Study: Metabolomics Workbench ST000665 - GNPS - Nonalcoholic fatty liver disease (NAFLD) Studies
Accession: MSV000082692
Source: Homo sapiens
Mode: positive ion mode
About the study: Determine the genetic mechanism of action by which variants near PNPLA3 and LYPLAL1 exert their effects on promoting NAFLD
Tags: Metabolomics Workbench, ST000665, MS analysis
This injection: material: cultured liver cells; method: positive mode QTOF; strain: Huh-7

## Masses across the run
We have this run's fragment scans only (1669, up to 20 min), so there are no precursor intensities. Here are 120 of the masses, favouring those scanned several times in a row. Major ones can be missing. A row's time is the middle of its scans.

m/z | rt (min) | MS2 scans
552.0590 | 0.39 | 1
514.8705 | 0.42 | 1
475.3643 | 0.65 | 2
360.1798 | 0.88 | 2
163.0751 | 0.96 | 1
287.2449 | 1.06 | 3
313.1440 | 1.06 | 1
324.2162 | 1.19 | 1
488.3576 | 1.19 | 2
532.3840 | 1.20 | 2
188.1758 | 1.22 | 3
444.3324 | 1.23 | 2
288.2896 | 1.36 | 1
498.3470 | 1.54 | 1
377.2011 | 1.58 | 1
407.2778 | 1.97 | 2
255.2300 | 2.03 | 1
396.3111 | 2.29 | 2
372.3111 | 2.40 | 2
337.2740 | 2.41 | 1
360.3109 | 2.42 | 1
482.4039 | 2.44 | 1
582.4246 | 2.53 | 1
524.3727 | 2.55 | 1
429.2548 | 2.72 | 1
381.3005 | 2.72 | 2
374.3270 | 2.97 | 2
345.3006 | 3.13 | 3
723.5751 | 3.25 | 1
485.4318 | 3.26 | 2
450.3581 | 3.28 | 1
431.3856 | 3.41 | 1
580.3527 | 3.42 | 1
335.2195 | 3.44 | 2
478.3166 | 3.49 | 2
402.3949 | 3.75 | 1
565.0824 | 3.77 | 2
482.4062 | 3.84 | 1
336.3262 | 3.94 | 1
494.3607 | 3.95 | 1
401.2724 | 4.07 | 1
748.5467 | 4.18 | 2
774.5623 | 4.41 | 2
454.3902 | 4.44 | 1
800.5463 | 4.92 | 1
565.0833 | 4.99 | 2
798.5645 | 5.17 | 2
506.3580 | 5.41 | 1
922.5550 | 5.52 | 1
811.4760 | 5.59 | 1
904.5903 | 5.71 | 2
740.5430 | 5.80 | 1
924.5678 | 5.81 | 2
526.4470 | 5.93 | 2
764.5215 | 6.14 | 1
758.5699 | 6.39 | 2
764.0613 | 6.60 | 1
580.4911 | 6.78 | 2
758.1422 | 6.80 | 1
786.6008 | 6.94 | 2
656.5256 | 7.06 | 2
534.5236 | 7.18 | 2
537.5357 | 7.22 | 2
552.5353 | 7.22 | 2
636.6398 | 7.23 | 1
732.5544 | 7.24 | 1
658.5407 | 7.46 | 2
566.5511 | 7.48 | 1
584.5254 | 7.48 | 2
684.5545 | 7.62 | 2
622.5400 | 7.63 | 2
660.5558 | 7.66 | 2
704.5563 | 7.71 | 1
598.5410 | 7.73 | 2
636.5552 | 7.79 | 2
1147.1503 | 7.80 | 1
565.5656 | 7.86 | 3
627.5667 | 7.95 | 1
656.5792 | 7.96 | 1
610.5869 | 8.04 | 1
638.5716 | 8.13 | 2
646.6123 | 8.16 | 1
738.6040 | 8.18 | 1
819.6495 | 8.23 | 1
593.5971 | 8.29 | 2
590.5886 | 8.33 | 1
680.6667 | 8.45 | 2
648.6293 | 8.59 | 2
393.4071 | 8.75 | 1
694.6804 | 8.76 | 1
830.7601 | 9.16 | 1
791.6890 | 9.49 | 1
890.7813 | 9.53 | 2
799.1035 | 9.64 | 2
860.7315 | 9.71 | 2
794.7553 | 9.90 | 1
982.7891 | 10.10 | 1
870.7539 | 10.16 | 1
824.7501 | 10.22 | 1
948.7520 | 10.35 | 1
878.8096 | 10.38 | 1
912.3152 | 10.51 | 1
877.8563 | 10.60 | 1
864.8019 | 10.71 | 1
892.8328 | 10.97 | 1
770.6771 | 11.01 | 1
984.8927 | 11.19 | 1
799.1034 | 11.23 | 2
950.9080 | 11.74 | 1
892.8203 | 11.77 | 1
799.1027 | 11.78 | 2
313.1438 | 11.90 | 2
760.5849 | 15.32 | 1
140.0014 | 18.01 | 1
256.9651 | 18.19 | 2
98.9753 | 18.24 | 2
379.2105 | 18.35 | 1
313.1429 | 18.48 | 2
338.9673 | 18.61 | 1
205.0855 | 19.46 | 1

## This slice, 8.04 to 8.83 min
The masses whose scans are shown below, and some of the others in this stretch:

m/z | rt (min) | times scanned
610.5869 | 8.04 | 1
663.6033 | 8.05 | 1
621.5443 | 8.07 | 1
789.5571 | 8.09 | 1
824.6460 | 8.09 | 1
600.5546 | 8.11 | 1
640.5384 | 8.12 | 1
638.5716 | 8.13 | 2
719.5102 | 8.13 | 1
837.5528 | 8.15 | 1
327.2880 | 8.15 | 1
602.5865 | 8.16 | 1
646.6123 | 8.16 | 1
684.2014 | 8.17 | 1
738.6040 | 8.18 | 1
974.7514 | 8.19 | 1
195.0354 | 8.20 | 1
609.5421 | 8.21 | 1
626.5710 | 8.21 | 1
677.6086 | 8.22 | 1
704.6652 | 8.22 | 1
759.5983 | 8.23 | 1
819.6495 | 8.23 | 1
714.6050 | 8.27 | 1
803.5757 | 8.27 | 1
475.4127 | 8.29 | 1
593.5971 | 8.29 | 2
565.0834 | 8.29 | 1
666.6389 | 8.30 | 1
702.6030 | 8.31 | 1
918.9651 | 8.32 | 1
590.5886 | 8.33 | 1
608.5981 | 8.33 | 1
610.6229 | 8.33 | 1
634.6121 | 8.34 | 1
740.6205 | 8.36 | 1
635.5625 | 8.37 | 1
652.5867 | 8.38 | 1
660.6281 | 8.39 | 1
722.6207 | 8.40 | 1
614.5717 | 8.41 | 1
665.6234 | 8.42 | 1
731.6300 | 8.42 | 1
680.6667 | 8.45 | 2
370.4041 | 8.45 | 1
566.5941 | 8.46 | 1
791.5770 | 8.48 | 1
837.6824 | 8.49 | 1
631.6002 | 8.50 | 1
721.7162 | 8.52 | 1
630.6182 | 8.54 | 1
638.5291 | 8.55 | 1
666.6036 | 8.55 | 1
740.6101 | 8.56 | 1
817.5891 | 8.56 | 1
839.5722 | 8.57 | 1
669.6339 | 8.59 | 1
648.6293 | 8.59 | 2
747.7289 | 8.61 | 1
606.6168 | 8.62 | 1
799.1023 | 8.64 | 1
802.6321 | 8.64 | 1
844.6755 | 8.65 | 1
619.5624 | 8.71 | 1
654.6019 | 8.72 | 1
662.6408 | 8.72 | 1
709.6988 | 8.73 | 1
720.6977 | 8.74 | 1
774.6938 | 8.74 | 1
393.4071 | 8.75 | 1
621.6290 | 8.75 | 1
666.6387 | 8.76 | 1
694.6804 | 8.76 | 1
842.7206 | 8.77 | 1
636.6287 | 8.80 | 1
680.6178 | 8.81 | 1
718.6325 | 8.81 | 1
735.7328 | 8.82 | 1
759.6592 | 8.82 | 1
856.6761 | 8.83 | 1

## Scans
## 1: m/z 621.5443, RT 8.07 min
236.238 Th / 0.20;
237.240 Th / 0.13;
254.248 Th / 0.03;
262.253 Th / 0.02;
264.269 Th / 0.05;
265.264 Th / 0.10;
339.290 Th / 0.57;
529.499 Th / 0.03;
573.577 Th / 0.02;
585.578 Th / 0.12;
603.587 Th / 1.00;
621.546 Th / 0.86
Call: Ion formula probably C39H73O5+. Some main peaks are unassigned, so the spectrum may be mixed.

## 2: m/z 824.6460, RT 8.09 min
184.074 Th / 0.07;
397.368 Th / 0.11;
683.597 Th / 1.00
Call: Ion formula probably C48H91NO7P+. Confidence 0.66.
Assigned peaks:
  683.597 C45H79O4+
  397.368 C25H49O3+
  184.074 C5H15NO4P+

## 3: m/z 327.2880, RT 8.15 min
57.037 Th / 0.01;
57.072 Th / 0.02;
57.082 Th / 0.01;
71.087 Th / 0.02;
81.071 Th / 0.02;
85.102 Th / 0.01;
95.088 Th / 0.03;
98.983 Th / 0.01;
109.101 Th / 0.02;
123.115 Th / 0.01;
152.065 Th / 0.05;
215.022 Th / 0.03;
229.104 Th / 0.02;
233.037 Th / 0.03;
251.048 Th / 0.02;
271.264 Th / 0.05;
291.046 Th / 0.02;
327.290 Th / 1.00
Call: Ion formula probably C20H39O3+.

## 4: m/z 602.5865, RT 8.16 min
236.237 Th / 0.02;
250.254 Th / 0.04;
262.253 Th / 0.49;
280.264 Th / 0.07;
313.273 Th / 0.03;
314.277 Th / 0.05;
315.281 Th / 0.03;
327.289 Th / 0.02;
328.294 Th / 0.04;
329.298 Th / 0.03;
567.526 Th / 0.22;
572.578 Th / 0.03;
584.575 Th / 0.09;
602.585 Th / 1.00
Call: Probably Cer 40:2;O2, C40H77NO3, as [M+H-H2O]+. Confidence 0.70.
Assigned peaks:
  602.585 C40H76NO2+ precursor
  584.575 C40H74NO+ (H2O lost)
  572.578 C39H74NO+ (CH2O lost)
  280.264 C18H34NO+
  262.253 C18H32N+
  250.254 C17H32N+

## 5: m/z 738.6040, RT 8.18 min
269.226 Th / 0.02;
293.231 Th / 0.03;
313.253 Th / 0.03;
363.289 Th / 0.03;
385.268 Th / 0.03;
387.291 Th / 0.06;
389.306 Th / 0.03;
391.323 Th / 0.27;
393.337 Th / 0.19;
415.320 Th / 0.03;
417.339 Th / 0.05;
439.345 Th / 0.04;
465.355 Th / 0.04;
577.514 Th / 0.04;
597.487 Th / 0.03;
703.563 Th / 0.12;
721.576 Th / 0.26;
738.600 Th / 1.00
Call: [M+NH4]+ of DG 44:8, C47H76O5 (rule-based lipid annotation). Sum composition; the individual chains are not resolved.
Assigned peaks:
  738.600 C47H80NO5+ precursor
  721.576 C47H77O5+ (NH3 lost)
  597.487 C39H65O4+
  439.345 C29H45NO2+•
  417.339 C27H45O3+
  415.320 C27H43O3+
  393.337 C25H45O3+
  391.323 C25H43O3+
  389.306 C25H41O3+
  387.291 C25H39O3+
  363.289 C23H39O3+
  313.253 C22H33O+
  269.226 C20H29+

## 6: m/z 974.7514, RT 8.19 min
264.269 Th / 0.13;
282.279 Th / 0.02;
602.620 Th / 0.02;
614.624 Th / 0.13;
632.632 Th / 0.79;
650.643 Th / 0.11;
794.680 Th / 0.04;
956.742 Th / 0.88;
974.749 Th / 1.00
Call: Tentatively the lipid Hex2Cer 42:1;O2 (C54H103NO13, [M+H]+). Confidence 0.54.
Assigned peaks:
  974.749 C54H104NO13+ precursor
  956.742 C54H102NO12+ (H2O lost)
  650.643 C42H84NO3+
  632.632 C42H82NO2+
  614.624 C42H80NO+
  264.269 C18H34N+

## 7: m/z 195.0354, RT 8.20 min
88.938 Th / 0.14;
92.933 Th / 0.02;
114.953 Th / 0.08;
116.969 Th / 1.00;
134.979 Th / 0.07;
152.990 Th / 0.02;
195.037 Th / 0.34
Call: Reads as inorganic or metal-containing ion. Confidence 0.80.

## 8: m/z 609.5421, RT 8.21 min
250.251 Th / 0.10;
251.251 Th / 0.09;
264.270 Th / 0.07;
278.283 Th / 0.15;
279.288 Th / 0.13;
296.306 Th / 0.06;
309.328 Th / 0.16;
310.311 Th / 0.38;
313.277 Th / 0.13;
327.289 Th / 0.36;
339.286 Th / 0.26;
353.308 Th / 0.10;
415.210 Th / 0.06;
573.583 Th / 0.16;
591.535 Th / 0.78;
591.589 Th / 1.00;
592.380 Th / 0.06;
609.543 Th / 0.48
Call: Ion formula probably C38H73O5+. A better scan would help confirm this. Some main peaks are unassigned, so the spectrum may be mixed.

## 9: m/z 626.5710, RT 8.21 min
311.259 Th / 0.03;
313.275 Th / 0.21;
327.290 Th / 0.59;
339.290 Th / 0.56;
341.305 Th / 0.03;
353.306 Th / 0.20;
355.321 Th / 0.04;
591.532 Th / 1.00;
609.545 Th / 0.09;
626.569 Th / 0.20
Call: [M+NH4]+ of DG 35:1, C38H72O5 (rule-based lipid annotation). Only the total of carbons and double bonds is known.
Assigned peaks:
  626.569 C38H76NO5+ precursor
  609.545 C38H73O5+ (NH3 lost)
  591.532 C38H71O4+ (H2O + NH3 lost)
  353.306 C22H41O3+
  339.290 C21H39O3+
  327.290 C20H39O3+
  313.275 C19H37O3+

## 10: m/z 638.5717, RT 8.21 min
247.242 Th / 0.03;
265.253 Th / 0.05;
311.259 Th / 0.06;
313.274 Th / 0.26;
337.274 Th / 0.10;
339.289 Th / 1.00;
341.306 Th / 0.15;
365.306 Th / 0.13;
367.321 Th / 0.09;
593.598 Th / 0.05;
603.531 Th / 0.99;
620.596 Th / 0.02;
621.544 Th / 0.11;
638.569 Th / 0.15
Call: Lipid: DG 18:1_18:1 (C39H72O5, [M+NH4]+).
Assigned peaks:
  638.569 C39H76NO5+ precursor
  621.544 C39H73O5+ (NH3 lost)
  367.321 C23H43O3+
  365.306 C23H41O3+
  341.306 C21H41O3+
  339.289 C21H39O3+
  337.274 C21H37O3+
  313.274 C19H37O3+
  311.259 C19H35O3+
  265.253 C18H33O+

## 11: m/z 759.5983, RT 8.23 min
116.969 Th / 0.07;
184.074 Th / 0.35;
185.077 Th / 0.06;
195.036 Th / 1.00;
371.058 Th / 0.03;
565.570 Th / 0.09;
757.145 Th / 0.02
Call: Tentative formulas, best first: C42H84N2O7P+, score 0.25.

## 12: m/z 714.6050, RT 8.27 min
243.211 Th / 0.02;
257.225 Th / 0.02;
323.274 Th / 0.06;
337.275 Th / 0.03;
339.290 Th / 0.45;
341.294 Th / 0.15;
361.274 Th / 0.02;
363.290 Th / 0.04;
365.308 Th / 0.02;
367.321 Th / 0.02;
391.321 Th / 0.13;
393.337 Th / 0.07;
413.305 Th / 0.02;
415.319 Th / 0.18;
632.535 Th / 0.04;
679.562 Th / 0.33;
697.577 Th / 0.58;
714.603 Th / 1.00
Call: Composition C45H80NO5+; not identified further. Confidence 0.99.
Assigned peaks:
  714.603 C45H80NO5+ precursor
  697.577 C45H77O5+ (NH3 lost)
  393.337 C25H45O3+
  391.321 C25H43O3+
  363.290 C23H39O3+
  339.290 C21H39O3+
  337.275 C21H37O3+
  323.274 C24H35+
  243.211 C18H27+

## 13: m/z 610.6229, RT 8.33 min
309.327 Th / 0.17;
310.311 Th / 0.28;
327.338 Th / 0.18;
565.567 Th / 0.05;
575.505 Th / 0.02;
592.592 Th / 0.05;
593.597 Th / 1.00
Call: Ion formula probably C38H80N3O2+. Another ion of the same compound would help confirm this. Confidence 0.87.
Assigned peaks:
  593.597 C38H77N2O2+ (NH3 lost)
  565.567 C36H73N2O2+ (C2H7N lost)
  327.338 C20H43N2O+
  310.311 C20H40NO+
  309.327 C20H41N2+

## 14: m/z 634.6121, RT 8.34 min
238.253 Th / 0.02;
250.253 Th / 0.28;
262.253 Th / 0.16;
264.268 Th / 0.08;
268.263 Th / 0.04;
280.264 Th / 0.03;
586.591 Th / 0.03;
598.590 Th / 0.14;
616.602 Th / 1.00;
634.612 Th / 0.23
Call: C41H80NO3+; most likely C41H79NO3 as [M+H]+. No structure assigned. Confidence 0.99.
Assigned peaks:
  634.612 C41H80NO3+ precursor
  616.602 C41H78NO2+ (H2O lost)
  598.590 C41H76NO+ (2 H2O lost)
  264.268 C18H34N+
  262.253 C18H32N+
  250.253 C17H32N+

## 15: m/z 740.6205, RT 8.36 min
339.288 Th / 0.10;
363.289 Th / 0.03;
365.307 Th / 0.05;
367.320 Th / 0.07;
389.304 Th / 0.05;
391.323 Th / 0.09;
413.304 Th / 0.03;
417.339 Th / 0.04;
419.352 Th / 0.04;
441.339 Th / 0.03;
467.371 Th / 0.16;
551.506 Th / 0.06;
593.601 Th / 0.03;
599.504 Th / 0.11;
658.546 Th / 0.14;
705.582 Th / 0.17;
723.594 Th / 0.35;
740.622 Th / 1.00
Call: diacylglycerol; DG 44:7; C47H78O5; [M+NH4]+.
Assigned peaks:
  740.622 C47H82NO5+ precursor
  723.594 C47H79O5+ (NH3 lost)
  705.582 C47H77O4+ (H2O + NH3 lost)
  599.504 C39H67O4+
  593.601 C43H77+
  551.506 C35H67O4+
  441.339 C29H45O3+
  419.352 C27H47O3+
  417.339 C27H45O3+
  413.304 C27H41O3+
  391.323 C25H43O3+
  389.304 C25H41O3+
  367.320 C23H43O3+
  365.307 C23H41O3+
  363.289 C23H39O3+

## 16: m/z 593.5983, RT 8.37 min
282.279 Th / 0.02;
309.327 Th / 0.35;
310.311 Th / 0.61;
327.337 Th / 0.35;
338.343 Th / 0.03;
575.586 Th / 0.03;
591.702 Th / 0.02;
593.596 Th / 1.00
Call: Composition C38H77N2O2+; not identified further. Confidence 1.00.
Assigned peaks:
  593.596 C38H77N2O2+ precursor
  575.586 C38H75N2O+ (H2O lost)
  338.343 C22H44NO+
  327.337 C20H43N2O+
  310.311 C20H40NO+
  309.327 C20H41N2+

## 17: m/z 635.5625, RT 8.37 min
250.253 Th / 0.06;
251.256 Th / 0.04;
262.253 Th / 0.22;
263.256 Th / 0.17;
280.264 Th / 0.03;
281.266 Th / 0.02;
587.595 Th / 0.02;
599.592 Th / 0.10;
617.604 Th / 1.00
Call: Ion formula probably C40H75O5+. Another ion of the same compound would help confirm this. Some main peaks are unassigned, so the spectrum may be mixed.

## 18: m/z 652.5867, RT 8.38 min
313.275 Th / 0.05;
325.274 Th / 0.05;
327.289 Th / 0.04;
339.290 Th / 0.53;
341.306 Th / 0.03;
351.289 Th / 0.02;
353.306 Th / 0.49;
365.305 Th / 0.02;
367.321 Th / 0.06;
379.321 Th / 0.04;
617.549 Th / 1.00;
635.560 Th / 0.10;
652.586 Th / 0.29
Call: diacylglycerol; DG 18:1_19:1; C40H74O5; [M+NH4]+. Double-bond positions are not determined.
Assigned peaks:
  652.586 C40H78NO5+ precursor
  635.560 C40H75O5+ (NH3 lost)
  617.549 C40H73O4+ (H2O + NH3 lost)
  379.321 C24H43O3+
  367.321 C23H43O3+
  353.306 C22H41O3+
  339.290 C21H39O3+
  325.274 C20H37O3+
  313.275 C19H37O3+

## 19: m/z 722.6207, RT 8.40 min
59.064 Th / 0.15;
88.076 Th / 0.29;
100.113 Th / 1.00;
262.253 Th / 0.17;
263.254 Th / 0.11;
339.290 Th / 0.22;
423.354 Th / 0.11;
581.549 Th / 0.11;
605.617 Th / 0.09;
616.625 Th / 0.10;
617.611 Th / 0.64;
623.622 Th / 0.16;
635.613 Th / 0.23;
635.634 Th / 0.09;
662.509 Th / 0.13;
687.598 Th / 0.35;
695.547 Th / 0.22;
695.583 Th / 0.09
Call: Fragments with one fitting formula: 100.113 C6H14N+, 88.076 C4H10NO+.

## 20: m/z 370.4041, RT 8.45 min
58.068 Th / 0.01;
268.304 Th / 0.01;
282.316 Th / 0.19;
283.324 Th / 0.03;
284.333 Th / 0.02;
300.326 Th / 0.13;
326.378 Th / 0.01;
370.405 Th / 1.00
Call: Composition C24H52NO+; not identified further. Confidence 0.99.
Assigned peaks:
  370.405 C24H52NO+ precursor
  326.378 C22H48N+ (C2H4O lost)
  300.326 C19H42NO+ (C5H10 lost)
  284.333 C19H42N+ (C5H10O lost)
  282.316 C19H40N+ (C5H12O lost)

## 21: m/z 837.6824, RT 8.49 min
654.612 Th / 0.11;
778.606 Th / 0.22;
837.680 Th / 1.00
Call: [M+Na]+ of SM 42:1;O2, C47H95N2O6P. Confidence 0.94.
Assigned peaks:
  837.680 C47H95N2NaO6P+ precursor
  778.606 C44H86NNaO6P+ (C3H9N lost)

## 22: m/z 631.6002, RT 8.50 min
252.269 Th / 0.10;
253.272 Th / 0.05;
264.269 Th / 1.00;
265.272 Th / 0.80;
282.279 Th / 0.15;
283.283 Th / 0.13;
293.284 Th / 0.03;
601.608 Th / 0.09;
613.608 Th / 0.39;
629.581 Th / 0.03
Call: Ion formula probably C42H79O3+. Another ion of the same compound would help confirm this.

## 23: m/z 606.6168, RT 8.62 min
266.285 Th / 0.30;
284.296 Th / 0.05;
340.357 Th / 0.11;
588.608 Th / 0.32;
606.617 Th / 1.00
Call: Composition C40H80NO2+; not identified further. Confidence 1.00. Class: Sphingolipids.
Assigned peaks:
  606.617 C40H80NO2+ precursor
  588.608 C40H78NO+ (H2O lost)
  340.357 C22H46NO+
  284.296 C18H38NO+
  266.285 C18H36N+

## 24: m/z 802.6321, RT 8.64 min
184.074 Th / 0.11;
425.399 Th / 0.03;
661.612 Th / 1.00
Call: Composition C45H89NO8P+; not identified further. Confidence 0.96.
Assigned peaks:
  661.612 C43H81O4+
  184.074 C5H15NO4P+

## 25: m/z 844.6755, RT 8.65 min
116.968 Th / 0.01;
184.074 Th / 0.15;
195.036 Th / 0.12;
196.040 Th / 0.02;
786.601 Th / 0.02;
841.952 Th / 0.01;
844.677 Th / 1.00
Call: PC 40:1, C48H94NO8P, [M+H]+; phosphatidylcholine by its class-specific fragments. Sum composition; the individual chains are not resolved.
Assigned peaks:
  844.677 C48H95NO8P+ precursor
  786.601 C44H85NO8P+ (C4H10 lost)
  184.074 C5H15NO4P+

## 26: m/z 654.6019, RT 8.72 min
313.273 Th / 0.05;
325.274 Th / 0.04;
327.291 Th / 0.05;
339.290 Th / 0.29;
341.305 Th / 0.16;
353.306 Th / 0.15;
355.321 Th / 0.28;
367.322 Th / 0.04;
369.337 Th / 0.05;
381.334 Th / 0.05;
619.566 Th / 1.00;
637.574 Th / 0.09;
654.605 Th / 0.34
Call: Level 3: DG 37:1 | C40H76O5 | [M+NH4]+. Sum composition; the individual chains are not resolved.
Assigned peaks:
  654.605 C40H80NO5+ precursor
  619.566 C40H75O4+ (H2O + NH3 lost)
  369.337 C23H45O3+
  355.321 C22H43O3+
  353.306 C22H41O3+
  341.305 C21H41O3+
  339.290 C21H39O3+
  327.291 C20H39O3+
  325.274 C20H37O3+
  313.273 C19H37O3+

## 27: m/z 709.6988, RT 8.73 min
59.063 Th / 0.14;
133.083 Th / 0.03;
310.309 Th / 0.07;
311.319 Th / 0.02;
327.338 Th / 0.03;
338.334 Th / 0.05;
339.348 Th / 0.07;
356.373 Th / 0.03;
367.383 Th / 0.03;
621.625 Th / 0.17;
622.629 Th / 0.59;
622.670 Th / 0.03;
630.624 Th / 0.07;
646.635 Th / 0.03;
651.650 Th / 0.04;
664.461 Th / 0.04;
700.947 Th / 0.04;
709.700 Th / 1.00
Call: Tentative formulas, best first: C48H89N2O+, score 0.20.

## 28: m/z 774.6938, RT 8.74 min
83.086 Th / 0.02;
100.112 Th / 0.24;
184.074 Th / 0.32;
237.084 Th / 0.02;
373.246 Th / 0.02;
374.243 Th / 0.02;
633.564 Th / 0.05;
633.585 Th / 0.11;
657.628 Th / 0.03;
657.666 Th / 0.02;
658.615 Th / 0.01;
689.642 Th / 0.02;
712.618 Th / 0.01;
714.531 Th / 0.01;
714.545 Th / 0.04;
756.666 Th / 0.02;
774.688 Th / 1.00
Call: Fragments with one fitting formula: 100.112 C6H14N+, 83.086 C6H11+.

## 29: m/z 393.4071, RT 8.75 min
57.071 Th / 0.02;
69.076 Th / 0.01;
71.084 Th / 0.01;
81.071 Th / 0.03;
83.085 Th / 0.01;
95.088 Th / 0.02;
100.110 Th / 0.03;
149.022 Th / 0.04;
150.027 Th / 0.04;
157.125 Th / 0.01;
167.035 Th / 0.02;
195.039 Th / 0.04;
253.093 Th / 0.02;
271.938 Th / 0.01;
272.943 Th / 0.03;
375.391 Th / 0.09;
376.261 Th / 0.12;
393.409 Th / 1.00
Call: Fragments with one fitting formula: 83.085 C6H11+, 81.071 C6H9+.

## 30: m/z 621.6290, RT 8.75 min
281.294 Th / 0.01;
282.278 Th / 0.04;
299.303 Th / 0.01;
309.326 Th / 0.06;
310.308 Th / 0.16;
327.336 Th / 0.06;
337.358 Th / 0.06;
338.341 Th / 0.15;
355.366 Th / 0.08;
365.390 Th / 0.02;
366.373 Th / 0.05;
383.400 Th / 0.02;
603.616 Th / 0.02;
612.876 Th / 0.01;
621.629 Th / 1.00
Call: C40H81N2O2+; most likely C40H80N2O2 as [M+H]+. No structure assigned. Confidence 0.99.
Chance of each structure for C40H80N2O2 [M+H]+:
  CCCCCCCCCCCCCCCCCCCC(=O)NCCNC(=O)CCCCCCCCCCCCCCCCC (in silico): 21%
  not listed: 79%
Assigned peaks:
  621.629 C40H81N2O2+ precursor
  383.400 C24H51N2O+
  366.373 C24H48NO+
  365.390 C24H49N2+
  338.341 C22H44NO+
  337.358 C22H45N2+
  327.336 C20H43N2O+
  309.326 C20H41N2+

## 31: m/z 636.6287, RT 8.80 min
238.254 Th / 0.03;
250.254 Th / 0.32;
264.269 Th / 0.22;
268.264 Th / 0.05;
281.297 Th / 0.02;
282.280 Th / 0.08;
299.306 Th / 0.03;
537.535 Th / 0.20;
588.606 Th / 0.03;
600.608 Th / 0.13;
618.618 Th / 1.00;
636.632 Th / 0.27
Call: Composition C41H82NO3+; not identified further. Confidence 1.00.
Assigned peaks:
  636.632 C41H82NO3+ precursor
  618.618 C41H80NO2+ (H2O lost)
  600.608 C41H78NO+ (2 H2O lost)
  282.280 C18H36NO+
  268.264 C17H34NO+
  264.269 C18H34N+
  250.254 C17H32N+

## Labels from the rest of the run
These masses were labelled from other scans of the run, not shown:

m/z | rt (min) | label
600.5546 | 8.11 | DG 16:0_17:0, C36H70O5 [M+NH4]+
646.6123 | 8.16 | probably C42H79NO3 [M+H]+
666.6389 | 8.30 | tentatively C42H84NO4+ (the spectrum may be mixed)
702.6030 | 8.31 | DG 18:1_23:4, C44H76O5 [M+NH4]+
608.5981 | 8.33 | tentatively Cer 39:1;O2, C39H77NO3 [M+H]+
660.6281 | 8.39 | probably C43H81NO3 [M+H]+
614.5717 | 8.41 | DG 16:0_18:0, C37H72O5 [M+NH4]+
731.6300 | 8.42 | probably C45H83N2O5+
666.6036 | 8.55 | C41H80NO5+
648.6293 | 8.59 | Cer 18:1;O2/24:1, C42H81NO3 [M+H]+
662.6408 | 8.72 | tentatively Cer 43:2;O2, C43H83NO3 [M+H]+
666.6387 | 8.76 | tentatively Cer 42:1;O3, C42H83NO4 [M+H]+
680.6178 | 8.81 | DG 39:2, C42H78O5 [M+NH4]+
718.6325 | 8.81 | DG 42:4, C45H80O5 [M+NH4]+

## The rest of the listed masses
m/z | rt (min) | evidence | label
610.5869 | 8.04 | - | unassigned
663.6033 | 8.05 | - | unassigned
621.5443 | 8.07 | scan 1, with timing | probably [M+H]+ of the molecule that gives 638.5716 (DG 18:1_18:1)
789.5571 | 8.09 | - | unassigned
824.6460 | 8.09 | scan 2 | tentatively C48H91NO7P+
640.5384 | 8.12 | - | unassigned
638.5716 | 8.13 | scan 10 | DG 18:1_18:1, C39H72O5 [M+NH4]+
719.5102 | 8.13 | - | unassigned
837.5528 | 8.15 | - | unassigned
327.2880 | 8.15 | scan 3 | tentatively C20H39O3+
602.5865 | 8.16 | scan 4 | likely Cer 40:2;O2, C40H77NO3 [M+H-H2O]+
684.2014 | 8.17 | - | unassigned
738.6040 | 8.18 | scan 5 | DG 44:8, C47H76O5 [M+NH4]+
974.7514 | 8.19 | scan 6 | tentatively Hex2Cer 42:1;O2, C54H103NO13 [M+H]+
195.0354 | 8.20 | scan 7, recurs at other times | probably an inorganic or metal-containing ion (perhaps background, or a peak's tail)
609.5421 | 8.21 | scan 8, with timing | probably [M+H]+ of the molecule that gives 626.5710 (DG 35:1)
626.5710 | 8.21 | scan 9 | DG 35:1, C38H72O5 [M+NH4]+
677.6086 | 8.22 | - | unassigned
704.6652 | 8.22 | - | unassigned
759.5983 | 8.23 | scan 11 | unassigned
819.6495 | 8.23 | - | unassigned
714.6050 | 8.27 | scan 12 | C45H80NO5+
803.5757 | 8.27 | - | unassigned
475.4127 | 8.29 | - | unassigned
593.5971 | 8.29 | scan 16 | C38H77N2O2+
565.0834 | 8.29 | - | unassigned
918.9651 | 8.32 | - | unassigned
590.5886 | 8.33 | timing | probably [M+H-H2O]+ of the molecule that gives 608.5981 (tentatively Cer 39:1;O2)
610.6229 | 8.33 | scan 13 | tentatively C38H80N3O2+
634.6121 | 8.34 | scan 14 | probably C41H79NO3 [M+H]+
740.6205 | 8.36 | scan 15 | DG 44:7, C47H78O5 [M+NH4]+
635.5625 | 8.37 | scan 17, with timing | probably [M+H]+ of the molecule that gives 652.5867 (DG 18:1_19:1)
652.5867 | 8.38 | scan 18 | DG 18:1_19:1, C40H74O5 [M+NH4]+
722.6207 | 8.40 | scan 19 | unassigned
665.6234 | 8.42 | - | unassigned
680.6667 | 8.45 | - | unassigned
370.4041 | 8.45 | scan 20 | C24H52NO+
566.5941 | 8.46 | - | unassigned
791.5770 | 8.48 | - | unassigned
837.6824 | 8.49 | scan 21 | SM 42:1;O2, C47H95N2O6P [M+Na]+
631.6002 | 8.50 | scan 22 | tentatively C42H79O3+
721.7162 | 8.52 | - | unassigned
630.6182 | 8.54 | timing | probably [M+H-H2O]+ of the molecule that gives 648.6293 (Cer 18:1;O2/24:1)
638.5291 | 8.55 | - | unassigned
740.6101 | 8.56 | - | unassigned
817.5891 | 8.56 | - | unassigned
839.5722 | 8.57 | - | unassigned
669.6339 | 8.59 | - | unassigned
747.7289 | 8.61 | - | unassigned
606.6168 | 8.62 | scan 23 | C40H80NO2+
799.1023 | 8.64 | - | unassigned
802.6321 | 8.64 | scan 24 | C45H89NO8P+
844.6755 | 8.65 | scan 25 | PC 40:1, C48H94NO8P [M+H]+
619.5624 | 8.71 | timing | probably [M+H-H2O]+ of the molecule that gives 654.6019 (DG 37:1)
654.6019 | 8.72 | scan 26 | DG 37:1, C40H76O5 [M+NH4]+
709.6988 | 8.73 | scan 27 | unassigned
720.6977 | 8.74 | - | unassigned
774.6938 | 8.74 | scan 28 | unassigned
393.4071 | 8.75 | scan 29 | unassigned
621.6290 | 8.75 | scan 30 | probably C40H80N2O2 [M+H]+
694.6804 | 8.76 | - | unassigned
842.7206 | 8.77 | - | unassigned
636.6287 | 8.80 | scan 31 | C41H82NO3+
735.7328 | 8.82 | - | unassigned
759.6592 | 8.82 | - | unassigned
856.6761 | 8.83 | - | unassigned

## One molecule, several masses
- At 8.13 min, 2 masses probably come from one molecule, DG 18:1_18:1 (C39H72O5): 638.5716 [M+NH4]+ and 621.5443 [M+H]+.
- At 8.21 min, 2 masses probably come from one molecule, DG 35:1 (C38H72O5): 626.5710 [M+NH4]+ and 609.5421 [M+H]+.
- At 8.33 min, 2 masses probably come from one molecule, tentatively Cer 39:1;O2 (C39H77NO3): 608.5981 [M+H]+ and 590.5886 [M+H-H2O]+.
- At 8.38 min, 2 masses probably come from one molecule, DG 18:1_19:1 (C40H74O5): 652.5867 [M+NH4]+ and 635.5625 [M+H]+.
- At 8.59 min, 2 masses probably come from one molecule, Cer 18:1;O2/24:1 (C42H81NO3): 648.6293 [M+H]+ and 630.6182 [M+H-H2O]+.
- At 8.72 min, 2 masses probably come from one molecule, DG 37:1 (C40H76O5): 654.6019 [M+NH4]+ and 619.5624 [M+H-H2O]+.